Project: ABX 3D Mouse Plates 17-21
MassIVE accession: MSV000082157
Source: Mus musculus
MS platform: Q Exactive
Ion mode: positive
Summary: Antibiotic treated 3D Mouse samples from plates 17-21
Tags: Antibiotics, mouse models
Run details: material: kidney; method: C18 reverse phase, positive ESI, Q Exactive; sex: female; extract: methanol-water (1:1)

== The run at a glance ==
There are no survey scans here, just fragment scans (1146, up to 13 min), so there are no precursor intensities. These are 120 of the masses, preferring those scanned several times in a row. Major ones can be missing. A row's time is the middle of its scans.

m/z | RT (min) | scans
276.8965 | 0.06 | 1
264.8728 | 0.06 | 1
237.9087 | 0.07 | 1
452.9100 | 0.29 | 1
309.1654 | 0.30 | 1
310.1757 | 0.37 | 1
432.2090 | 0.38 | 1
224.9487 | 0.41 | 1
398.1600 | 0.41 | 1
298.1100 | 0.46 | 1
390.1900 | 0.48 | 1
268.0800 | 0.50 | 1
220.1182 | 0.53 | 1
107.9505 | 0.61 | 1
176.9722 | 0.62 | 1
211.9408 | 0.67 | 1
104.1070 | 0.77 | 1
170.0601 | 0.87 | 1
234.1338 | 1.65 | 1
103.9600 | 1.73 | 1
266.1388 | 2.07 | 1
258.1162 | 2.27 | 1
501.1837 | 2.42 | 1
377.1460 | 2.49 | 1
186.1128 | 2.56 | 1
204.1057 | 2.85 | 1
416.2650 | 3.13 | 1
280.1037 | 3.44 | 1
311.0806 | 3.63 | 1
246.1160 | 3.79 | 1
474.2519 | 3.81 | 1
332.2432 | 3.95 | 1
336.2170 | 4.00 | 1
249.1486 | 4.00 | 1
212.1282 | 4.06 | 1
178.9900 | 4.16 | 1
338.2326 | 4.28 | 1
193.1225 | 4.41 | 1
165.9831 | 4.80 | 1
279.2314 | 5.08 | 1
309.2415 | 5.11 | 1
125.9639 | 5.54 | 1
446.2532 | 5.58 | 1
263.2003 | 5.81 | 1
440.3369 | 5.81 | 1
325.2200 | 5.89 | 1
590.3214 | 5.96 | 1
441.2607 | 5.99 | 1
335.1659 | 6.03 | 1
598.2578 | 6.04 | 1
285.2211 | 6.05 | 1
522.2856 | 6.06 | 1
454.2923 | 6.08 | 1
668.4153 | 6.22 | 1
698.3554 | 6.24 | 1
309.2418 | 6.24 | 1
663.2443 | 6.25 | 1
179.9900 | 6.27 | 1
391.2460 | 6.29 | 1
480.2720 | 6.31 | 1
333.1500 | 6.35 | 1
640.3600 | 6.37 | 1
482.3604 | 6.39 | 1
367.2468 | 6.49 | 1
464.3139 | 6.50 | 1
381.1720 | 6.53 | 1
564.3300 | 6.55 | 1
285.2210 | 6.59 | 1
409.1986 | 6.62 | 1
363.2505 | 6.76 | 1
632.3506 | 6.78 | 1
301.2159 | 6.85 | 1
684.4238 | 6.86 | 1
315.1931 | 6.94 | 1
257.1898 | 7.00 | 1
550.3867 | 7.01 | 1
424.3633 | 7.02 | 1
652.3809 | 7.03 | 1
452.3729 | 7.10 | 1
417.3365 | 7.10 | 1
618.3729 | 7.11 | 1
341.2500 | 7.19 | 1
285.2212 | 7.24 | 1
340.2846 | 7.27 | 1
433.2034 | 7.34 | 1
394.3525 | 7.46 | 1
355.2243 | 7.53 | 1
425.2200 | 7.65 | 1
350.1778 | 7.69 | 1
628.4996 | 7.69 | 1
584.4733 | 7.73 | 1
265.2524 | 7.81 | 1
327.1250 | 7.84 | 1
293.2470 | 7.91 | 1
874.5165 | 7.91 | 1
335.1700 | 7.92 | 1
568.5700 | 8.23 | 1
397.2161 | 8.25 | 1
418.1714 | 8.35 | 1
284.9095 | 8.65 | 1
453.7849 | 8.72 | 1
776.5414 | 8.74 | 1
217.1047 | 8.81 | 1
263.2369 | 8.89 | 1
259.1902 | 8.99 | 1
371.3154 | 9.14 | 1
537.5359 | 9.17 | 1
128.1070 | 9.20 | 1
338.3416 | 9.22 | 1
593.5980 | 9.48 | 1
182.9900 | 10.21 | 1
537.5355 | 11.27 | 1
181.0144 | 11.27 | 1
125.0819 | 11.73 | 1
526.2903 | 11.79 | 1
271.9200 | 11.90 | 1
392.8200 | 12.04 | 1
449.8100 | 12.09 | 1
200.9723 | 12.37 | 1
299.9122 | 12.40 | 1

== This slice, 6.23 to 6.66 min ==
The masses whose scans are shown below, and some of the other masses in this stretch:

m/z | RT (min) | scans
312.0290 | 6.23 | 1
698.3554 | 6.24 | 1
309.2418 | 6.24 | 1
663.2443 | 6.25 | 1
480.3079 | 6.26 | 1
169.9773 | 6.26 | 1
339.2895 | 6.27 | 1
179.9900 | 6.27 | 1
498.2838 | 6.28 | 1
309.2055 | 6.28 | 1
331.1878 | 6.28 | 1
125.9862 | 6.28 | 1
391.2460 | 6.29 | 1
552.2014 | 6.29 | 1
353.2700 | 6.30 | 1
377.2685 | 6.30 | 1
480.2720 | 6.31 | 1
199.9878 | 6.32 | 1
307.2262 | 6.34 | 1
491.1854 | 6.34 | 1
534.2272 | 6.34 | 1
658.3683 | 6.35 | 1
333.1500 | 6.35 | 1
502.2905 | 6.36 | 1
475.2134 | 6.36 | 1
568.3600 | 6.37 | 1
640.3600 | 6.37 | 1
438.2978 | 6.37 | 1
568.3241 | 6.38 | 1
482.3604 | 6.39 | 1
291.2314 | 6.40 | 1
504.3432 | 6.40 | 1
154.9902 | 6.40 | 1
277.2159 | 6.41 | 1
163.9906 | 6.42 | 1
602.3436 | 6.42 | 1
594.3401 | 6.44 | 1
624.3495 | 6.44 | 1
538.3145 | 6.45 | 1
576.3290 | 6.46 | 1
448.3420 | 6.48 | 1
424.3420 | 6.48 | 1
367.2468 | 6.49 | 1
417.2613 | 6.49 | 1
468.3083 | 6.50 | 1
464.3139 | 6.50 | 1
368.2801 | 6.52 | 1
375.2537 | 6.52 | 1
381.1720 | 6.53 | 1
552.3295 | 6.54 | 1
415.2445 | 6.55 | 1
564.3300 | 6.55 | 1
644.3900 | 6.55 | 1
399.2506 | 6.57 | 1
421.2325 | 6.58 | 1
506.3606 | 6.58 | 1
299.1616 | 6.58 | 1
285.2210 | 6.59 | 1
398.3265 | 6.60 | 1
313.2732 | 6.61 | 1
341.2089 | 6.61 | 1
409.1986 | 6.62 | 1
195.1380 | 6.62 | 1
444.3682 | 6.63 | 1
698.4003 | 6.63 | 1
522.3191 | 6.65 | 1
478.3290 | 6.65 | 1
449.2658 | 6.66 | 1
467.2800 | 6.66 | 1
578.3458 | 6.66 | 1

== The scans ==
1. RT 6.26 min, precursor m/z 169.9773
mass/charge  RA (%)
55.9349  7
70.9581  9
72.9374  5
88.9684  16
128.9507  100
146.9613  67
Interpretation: Likely inorganic or metal-containing ion. Estimated probability 0.80.

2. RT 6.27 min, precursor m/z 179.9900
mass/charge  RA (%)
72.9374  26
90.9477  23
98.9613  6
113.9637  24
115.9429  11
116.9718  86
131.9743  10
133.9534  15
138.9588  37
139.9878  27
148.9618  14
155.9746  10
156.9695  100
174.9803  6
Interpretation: Likely inorganic or metal-containing ion. Estimated probability 0.80.

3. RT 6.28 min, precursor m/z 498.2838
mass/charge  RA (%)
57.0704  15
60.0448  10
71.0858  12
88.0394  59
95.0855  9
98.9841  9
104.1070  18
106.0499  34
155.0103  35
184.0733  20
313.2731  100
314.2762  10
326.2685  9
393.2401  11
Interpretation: Tentatively the lipid LPS 16:0 (C22H44NO9P, [M+H]+). Estimated probability 0.61.
Fragment ions: 57.0704 C4H9+; 60.0448 C2H6NO+; 71.0858 C5H11+; 88.0394 C3H6NO2+; 95.0855 C7H11+; 98.9841 H4O4P+; 104.1070 C5H14NO+; 106.0499 C3H8NO3+; 155.0103 C3H8O5P+; 184.0733 C5H15NO4P+; 313.2731 C19H37O3+; 326.2685 C19H36NO3+; 393.2401 C19H38O6P+

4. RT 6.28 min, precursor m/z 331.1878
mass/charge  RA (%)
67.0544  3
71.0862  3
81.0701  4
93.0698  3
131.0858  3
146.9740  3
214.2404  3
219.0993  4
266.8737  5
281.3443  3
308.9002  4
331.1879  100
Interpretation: Ion formula probably C18H28NaO4+. Estimated probability 0.50.
Fragment ions: 67.0544 C5H7+; 71.0862 C5H11+; 81.0701 C6H9+; 93.0698 C7H9+; 131.0858 C10H11+; 219.0993 C11H16NaO3+; 331.1879 C18H28NaO4+ precursor

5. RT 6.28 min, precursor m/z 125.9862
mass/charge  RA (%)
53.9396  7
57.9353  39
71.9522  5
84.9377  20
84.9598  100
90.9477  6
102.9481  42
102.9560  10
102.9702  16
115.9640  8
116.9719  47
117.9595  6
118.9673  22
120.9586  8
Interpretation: Likely inorganic or metal-containing ion. Estimated probability 0.80.

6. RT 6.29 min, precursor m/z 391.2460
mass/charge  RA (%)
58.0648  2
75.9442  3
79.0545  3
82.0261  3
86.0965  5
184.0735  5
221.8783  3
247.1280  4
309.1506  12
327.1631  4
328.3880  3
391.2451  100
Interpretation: Small ions: 86.0965 C5H12N+, 79.0545 C6H7+, 58.0648 C3H8N+.

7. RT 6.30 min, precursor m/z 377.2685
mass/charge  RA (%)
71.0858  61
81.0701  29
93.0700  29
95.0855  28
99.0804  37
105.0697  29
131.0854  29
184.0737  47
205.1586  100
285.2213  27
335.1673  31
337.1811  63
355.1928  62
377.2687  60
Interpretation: Small ions: 131.0854 C10H11+, 105.0697 C8H9+, 99.0804 C6H11O+, 95.0855 C7H11+, 93.0700 C7H9+, 81.0701 C6H9+, 71.0858 C5H11+.

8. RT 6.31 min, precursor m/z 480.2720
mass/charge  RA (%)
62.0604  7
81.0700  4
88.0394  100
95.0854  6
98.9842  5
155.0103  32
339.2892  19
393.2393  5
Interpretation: Ion formula probably C22H43NO8P+. Estimated probability 0.59.
Fragment ions: 62.0604 C2H8NO+; 81.0700 C6H9+; 88.0394 C3H6NO2+; 95.0854 C7H11+; 98.9842 H4O4P+; 155.0103 C3H8O5P+; 339.2892 C21H39O3+; 393.2393 C19H38O6P+ (loss of C3H5NO2)

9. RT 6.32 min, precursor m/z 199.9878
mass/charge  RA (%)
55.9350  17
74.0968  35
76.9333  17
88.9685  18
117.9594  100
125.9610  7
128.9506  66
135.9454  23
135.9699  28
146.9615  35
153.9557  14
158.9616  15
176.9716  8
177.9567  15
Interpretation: Likely inorganic or metal-containing ion. Estimated probability 0.80.

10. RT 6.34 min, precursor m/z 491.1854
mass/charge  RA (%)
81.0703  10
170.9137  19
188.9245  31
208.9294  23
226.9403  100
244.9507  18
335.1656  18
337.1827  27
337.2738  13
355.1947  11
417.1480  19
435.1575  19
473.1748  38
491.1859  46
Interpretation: Losses from the precursor: H2O to 473.1748. Small ions: 81.0703 C6H9+.

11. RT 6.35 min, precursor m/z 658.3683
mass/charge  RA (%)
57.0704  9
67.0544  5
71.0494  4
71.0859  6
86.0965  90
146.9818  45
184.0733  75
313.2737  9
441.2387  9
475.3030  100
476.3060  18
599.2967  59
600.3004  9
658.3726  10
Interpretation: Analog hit: PC 21:1;O2 | [M+Na]+ | delta +26.0157 | +C2H2. (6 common, 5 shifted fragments) Formula C31H58NO10P, [M+Na]+. The formula is firmer than the structure.
Fragment ions: 86.0965 C5H12N+; 146.9818 C2H5NaO4P+; 599.2967 C28H49NaO10P+ (loss of C3H9N); 658.3726 C31H58NNaO10P+ precursor

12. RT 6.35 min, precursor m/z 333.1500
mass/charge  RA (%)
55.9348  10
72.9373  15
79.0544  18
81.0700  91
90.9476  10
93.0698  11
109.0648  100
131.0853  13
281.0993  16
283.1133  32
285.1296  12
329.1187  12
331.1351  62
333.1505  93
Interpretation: Ion formula probably C19H22FO4+. Estimated probability 0.56.
Fragment ions: 81.0700 C6H9+; 93.0698 C7H9+; 109.0648 C7H9O+; 131.0853 C10H11+; 283.1133 C18H16FO2+; 285.1296 C18H18FO2+ (loss of CH4O2); 333.1505 C19H22FO4+ precursor
Chance of each structure for C19H21FO4 [M+H]+: 1-Dehydro-9-fluoro-11-oxotestololactone, CC12CC(=O)C3(F)C(CCC4=CC(=O)C=CC43C)C1CCC(=O)O2: 0.40; other: 0.60

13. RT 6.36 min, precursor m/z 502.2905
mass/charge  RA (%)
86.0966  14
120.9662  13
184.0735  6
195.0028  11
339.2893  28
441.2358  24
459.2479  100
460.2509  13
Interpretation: C23H46NO7P, [M+Na]+: LPE 18:1 or an isomer (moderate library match).
Fragment ions: 195.0028 C3H9NaO6P+; 339.2893 C21H39O3+; 441.2358 C21H39NaO6P+ (loss of C2H7NO); 459.2479 C21H41NaO7P+ (loss of C2H5N)

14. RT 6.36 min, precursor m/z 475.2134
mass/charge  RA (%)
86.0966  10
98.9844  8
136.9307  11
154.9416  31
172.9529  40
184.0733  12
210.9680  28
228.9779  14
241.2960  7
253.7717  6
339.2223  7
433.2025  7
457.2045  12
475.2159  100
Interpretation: Losses from the precursor: H2O to 457.2045, C2H2O to 433.2025. Small ions: 86.0966 C5H12N+.

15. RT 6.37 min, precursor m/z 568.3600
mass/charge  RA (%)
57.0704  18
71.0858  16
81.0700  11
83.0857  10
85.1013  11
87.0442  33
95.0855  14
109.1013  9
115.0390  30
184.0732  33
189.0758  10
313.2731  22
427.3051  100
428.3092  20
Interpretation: Candidate ion formulas, none certain: C27H55NO9P+ 0.52. If right, neutral C27H54NO9P, [M+H]+. Assuming C27H55NO9P+: peaks explained: 427.3051 C24H43O6+, 313.2731 C19H37O3+, 189.0758 C8H13O5+, 184.0732 C5H15NO4P+, 115.0390 C5H7O3+, 109.1013 C8H13+, 95.0855 C7H11+, 87.0442 C4H7O2+, 85.1013 C6H13+, 83.0857 C6H11+, 81.0700 C6H9+, 71.0858 C5H11+, 57.0704 C4H9+.

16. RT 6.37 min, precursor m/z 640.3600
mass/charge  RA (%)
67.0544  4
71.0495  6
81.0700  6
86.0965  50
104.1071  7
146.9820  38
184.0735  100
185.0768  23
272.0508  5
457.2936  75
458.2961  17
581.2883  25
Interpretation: Losses from the precursor: C3H9N to 581.2883. Small ions: 104.1071 C5H14NO+, 86.0965 C5H12N+, 81.0700 C6H9+, 71.0495 C4H7O+.

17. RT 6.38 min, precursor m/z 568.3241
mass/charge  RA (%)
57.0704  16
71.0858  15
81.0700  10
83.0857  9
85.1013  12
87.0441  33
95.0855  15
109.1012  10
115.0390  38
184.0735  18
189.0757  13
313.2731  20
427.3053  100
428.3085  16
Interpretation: The ion is C26H51NO10P+. Estimated probability 1.00. Likely class: Glycerophospholipids.
Fragment ions: 57.0704 C4H9+; 71.0858 C5H11+; 81.0700 C6H9+; 83.0857 C6H11+; 85.1013 C6H13+; 87.0441 C4H7O2+; 95.0855 C7H11+; 109.1012 C8H13+; 115.0390 C5H7O3+; 184.0735 C5H15NO4P+; 189.0757 C8H13O5+; 313.2731 C19H37O3+; 427.3053 C24H43O6+

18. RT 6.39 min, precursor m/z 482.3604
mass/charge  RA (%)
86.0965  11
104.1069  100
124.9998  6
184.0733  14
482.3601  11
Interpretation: Lipid LPC O-16:0 (C24H52NO6P, [M+H]+), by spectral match.
Fragment ions: 86.0965 C5H12N+; 104.1069 C5H14NO+; 124.9998 C2H6O4P+; 184.0733 C5H15NO4P+; 482.3601 C24H53NO6P+ precursor

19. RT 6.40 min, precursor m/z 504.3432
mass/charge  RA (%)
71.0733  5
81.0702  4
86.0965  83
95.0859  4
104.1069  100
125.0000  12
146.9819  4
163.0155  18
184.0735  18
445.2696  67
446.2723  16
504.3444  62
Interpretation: Elutes with scan 18, and together they fit one molecule, C24H52NO6P, as [M+H]+ there and [M+Na]+ here. Likely the lipid LPC O-16:0 (C24H52NO6P, [M+Na]+). This ion alone may not settle the call. Estimated probability 0.78.
Fragment ions: 81.0702 C6H9+; 86.0965 C5H12N+; 95.0859 C7H11+; 104.1069 C5H14NO+; 146.9819 C2H5NaO4P+; 445.2696 C21H43NaO6P+ (loss of C3H9N); 504.3444 C24H52NNaO6P+ precursor

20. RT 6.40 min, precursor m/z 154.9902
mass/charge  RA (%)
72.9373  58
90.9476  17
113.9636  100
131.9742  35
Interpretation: Likely inorganic or metal-containing ion. Estimated probability 0.80.

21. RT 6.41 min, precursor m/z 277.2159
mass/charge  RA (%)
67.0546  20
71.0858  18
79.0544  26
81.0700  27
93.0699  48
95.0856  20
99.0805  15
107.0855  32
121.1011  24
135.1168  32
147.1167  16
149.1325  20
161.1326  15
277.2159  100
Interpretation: The ion is C18H29O2+. Estimated probability 1.00.
Fragment ions: 67.0546 C5H7+; 71.0858 C5H11+; 79.0544 C6H7+; 81.0700 C6H9+; 93.0699 C7H9+; 95.0856 C7H11+; 99.0805 C6H11O+; 107.0855 C8H11+; 121.1011 C9H13+; 135.1168 C10H15+; 147.1167 C11H15+; 149.1325 C11H17+; 161.1326 C12H17+; 277.2159 C18H29O2+ precursor

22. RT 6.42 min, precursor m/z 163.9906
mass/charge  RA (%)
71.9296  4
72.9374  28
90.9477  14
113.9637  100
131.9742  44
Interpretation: Likely inorganic or metal-containing ion. Estimated probability 0.80.

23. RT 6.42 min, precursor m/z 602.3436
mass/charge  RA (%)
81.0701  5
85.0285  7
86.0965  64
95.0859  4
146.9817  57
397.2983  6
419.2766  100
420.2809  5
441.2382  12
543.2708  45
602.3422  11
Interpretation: Tentatively the lipid PC 20:1;O (C28H54NO9P, [M+Na]+). Estimated probability 0.69.
Fragment ions: 81.0701 C6H9+; 85.0285 C4H5O2+; 86.0965 C5H12N+; 95.0859 C7H11+; 146.9817 C2H5NaO4P+; 419.2766 C23H40NaO5+; 441.2382 C21H39NaO6P+; 543.2708 C25H45NaO9P+ (loss of C3H9N); 602.3422 C28H54NNaO9P+ precursor

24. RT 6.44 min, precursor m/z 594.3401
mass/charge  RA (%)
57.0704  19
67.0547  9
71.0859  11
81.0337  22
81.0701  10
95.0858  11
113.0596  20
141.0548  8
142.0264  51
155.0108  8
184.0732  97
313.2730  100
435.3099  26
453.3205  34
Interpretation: The ion is C28H53NO10P+. Estimated probability 0.97.
Fragment ions: 57.0704 C4H9+; 67.0547 C5H7+; 71.0859 C5H11+; 81.0337 C5H5O+; 81.0701 C6H9+; 95.0858 C7H11+; 113.0596 C6H9O2+; 141.0548 C7H9O3+; 142.0264 C2H9NO4P+; 155.0108 C3H8O5P+; 184.0732 C5H15NO4P+; 313.2730 C19H37O3+; 435.3099 C26H43O5+; 453.3205 C26H45O6+

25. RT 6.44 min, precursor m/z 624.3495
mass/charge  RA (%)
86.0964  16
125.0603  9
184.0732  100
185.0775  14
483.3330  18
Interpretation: Small ions: 125.0603 C7H9O2+, 86.0964 C5H12N+. Candidate ion formulas, none certain: C31H50N3O10+ 0.14.

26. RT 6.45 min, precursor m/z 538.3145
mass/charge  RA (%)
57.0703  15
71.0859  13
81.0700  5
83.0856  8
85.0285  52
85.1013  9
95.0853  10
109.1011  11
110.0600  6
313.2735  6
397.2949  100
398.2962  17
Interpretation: The ion is C25H49NO9P+. Estimated probability 0.95.
Fragment ions: 57.0703 C4H9+; 71.0859 C5H11+; 81.0700 C6H9+; 83.0856 C6H11+; 85.0285 C4H5O2+; 85.1013 C6H13+; 95.0853 C7H11+; 109.1011 C8H13+; 110.0600 C6H8NO+; 313.2735 C19H37O3+; 397.2949 C23H41O5+

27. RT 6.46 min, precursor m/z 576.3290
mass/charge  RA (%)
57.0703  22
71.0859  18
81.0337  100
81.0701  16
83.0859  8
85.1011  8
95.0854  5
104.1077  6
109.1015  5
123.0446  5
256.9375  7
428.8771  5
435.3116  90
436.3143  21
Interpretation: The ion is C28H51NO9P+. Estimated probability 0.90. Likely class: Glycerophospholipids.
Fragment ions: 57.0703 C4H9+; 71.0859 C5H11+; 81.0337 C5H5O+; 81.0701 C6H9+; 83.0859 C6H11+; 85.1011 C6H13+; 95.0854 C7H11+; 104.1077 C5H14NO+; 109.1015 C8H13+; 123.0446 C7H7O2+; 435.3116 C26H43O5+

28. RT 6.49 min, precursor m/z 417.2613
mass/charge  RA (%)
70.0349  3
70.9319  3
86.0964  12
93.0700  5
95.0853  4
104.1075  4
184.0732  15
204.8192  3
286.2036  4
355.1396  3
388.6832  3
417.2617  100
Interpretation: Small ions: 104.1075 C5H14NO+, 95.0853 C7H11+, 93.0700 C7H9+, 86.0964 C5H12N+.

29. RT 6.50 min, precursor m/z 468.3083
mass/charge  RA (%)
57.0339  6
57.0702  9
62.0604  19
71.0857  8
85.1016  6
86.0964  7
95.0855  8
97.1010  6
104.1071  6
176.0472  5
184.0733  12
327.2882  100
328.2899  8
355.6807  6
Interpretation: The ion is C22H47NO7P+. Estimated probability 1.00. Likely class: Glycerophospholipids.
Fragment ions: 57.0339 C3H5O+; 57.0702 C4H9+; 62.0604 C2H8NO+; 71.0857 C5H11+; 85.1016 C6H13+; 86.0964 C5H12N+; 95.0855 C7H11+; 97.1010 C7H13+; 104.1071 C5H14NO+; 176.0472 C6H11NO3P+; 184.0733 C5H15NO4P+; 327.2882 C20H39O3+

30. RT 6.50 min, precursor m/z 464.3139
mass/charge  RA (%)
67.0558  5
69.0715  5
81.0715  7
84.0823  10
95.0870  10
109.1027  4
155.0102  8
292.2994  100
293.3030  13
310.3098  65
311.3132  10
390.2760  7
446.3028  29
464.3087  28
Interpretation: Likely the lipid LPE O-18:2 (C23H46NO6P, [M+H]+). This scan alone may not settle the call. Estimated probability 0.75.
Fragment ions: 155.0102 C3H8O5P+; 292.2994 C20H38N+; 310.3098 C20H40NO+; 390.2760 C20H41NO4P+ (loss of C3H6O2); 446.3028 C23H45NO5P+ (loss of H2O); 464.3087 C23H47NO6P+ precursor

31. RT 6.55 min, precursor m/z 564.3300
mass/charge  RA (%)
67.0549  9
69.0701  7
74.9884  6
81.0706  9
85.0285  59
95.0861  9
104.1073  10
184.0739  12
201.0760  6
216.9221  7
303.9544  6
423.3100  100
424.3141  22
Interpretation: The ion is C27H51NO9P+. Estimated probability 0.98.
Fragment ions: 67.0549 C5H7+; 69.0701 C5H9+; 81.0706 C6H9+; 85.0285 C4H5O2+; 95.0861 C7H11+; 104.1073 C5H14NO+; 184.0739 C5H15NO4P+; 201.0760 C9H13O5+; 423.3100 C25H43O5+

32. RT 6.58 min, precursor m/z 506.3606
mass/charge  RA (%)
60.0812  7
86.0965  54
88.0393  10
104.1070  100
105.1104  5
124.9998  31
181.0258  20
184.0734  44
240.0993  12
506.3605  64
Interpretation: [M+H]+ of LPC O-18:2, C26H52NO6P. Estimated probability 0.93.
Fragment ions: 60.0812 C3H10N+; 86.0965 C5H12N+; 88.0393 C3H6NO2+; 104.1070 C5H14NO+; 124.9998 C2H6O4P+; 181.0258 C5H10O5P+; 184.0734 C5H15NO4P+; 240.0993 C8H19NO5P+; 506.3605 C26H53NO6P+ precursor

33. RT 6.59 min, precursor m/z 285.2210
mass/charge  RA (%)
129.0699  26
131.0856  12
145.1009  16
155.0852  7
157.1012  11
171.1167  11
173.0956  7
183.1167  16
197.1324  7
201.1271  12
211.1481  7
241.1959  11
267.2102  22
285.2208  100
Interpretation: The ion is C20H29O+. Estimated probability 1.00.
Fragment ions: 129.0699 C10H9+; 131.0856 C10H11+; 145.1009 C11H13+; 155.0852 C12H11+; 157.1012 C12H13+; 171.1167 C13H15+; 173.0956 C12H13O+; 183.1167 C14H15+; 197.1324 C15H17+ (loss of C5H12O); 201.1271 C14H17O+ (loss of C6H12); 211.1481 C16H19+ (loss of C4H10O); 241.1959 C18H25+ (loss of C2H4O); 267.2102 C20H27+ (loss of H2O); 285.2208 C20H29O+ precursor

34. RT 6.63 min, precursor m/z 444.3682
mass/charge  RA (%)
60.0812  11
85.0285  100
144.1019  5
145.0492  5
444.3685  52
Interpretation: Level 3: CAR 18:0;O | C25H49NO5 | [M+H]+. The places of the oxygens and of any double bond are not determined.
Fragment ions: 60.0812 C3H10N+; 85.0285 C4H5O2+; 144.1019 C7H14NO2+; 145.0492 C6H9O4+; 444.3685 C25H50NO5+ precursor

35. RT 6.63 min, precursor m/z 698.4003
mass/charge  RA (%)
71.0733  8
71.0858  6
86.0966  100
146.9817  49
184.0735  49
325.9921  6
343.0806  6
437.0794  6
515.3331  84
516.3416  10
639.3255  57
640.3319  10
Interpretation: Ion C34H62NNaO10P+, likely [M+Na]+ of C34H62NO10P; structure open. Estimated probability 0.93.
Fragment ions: 71.0858 C5H11+; 86.0966 C5H12N+; 146.9817 C2H5NaO4P+; 516.3416 C25H52NNaO6P+; 639.3255 C31H53NaO10P+ (loss of C3H9N)

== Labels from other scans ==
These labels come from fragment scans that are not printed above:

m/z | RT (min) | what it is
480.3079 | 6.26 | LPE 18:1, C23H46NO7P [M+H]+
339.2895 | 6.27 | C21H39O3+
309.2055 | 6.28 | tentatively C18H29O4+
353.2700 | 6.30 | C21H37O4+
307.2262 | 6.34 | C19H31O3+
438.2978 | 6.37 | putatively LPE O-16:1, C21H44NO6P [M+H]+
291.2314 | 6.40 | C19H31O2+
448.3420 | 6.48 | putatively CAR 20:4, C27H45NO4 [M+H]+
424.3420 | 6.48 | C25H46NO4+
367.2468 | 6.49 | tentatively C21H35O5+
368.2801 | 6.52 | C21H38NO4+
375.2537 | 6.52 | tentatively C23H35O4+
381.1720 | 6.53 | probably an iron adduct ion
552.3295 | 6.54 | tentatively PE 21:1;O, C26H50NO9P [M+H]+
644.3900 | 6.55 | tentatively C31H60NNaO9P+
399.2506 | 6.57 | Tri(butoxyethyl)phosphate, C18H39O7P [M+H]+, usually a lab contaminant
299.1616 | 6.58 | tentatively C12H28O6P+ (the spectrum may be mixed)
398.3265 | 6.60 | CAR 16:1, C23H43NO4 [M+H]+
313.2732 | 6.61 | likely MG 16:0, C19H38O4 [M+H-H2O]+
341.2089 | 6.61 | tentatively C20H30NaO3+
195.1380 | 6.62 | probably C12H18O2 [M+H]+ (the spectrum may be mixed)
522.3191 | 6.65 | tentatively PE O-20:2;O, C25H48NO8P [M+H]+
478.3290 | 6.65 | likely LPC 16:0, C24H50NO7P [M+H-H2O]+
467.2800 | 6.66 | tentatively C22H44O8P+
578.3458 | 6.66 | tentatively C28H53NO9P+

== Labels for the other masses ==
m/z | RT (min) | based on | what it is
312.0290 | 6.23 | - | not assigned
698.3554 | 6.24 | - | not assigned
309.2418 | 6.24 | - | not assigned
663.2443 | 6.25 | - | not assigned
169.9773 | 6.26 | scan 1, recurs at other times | probably an inorganic or metal-containing ion (perhaps background, or a peak's tail)
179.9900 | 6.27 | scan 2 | probably an inorganic or metal-containing ion
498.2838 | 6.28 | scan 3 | tentatively LPS 16:0, C22H44NO9P [M+H]+
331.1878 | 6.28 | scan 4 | tentatively C18H28NaO4+
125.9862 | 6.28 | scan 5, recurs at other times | probably an inorganic or metal-containing ion (perhaps background, or a peak's tail)
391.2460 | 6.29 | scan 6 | not assigned
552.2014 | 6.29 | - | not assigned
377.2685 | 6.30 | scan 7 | not assigned
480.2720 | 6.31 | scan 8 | tentatively C22H43NO8P+
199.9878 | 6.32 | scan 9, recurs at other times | probably an inorganic or metal-containing ion (perhaps background, or a peak's tail)
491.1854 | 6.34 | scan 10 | not assigned
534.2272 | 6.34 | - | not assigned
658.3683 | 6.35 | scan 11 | probably C31H58NO10P [M+Na]+
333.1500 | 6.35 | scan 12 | tentatively C19H22FO4+
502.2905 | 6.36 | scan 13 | tentatively LPE 18:1 or an isomer, C23H46NO7P [M+Na]+
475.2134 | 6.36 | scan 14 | not assigned
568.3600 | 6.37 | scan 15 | not assigned
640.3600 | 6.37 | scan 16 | not assigned
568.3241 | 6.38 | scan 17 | C26H51NO10P+
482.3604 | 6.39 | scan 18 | putatively LPC O-16:0, C24H52NO6P [M+H]+
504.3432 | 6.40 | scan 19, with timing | probably [M+Na]+ of the molecule that gives 482.3604 (putatively LPC O-16:0)
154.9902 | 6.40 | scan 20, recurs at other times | probably an inorganic or metal-containing ion (perhaps background, or a peak's tail)
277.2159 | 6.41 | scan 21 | C18H29O2+
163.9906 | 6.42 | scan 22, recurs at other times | probably an inorganic or metal-containing ion (perhaps background, or a peak's tail)
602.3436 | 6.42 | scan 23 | tentatively PC 20:1;O, C28H54NO9P [M+Na]+
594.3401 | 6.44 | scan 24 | C28H53NO10P+
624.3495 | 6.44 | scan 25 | not assigned
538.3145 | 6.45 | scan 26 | C25H49NO9P+
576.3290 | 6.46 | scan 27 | C28H51NO9P+
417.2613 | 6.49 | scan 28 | not assigned
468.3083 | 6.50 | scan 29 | C22H47NO7P+
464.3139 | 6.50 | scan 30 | likely LPE O-18:2, C23H46NO6P [M+H]+
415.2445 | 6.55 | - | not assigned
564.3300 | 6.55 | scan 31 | C27H51NO9P+
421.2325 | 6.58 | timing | probably [M+Na]+ of the molecule that gives 399.2506 (Tri(butoxyethyl)phosphate), usually a lab contaminant
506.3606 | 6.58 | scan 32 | LPC O-18:2, C26H52NO6P [M+H]+
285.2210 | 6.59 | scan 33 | C20H29O+
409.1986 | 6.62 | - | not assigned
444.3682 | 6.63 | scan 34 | CAR 18:0;O, C25H49NO5 [M+H]+
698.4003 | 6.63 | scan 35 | probably C34H62NO10P [M+Na]+
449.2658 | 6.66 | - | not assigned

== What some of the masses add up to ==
- At 6.39 min, 2 masses probably come from one molecule, putatively LPC O-16:0 (C24H52NO6P): 482.3604 [M+H]+ and 504.3432 [M+Na]+.
- At 6.57 min, 2 masses probably come from one molecule, Tri(butoxyethyl)phosphate (C18H39O7P), usually a lab contaminant: 399.2506 [M+H]+ and 421.2325 [M+Na]+.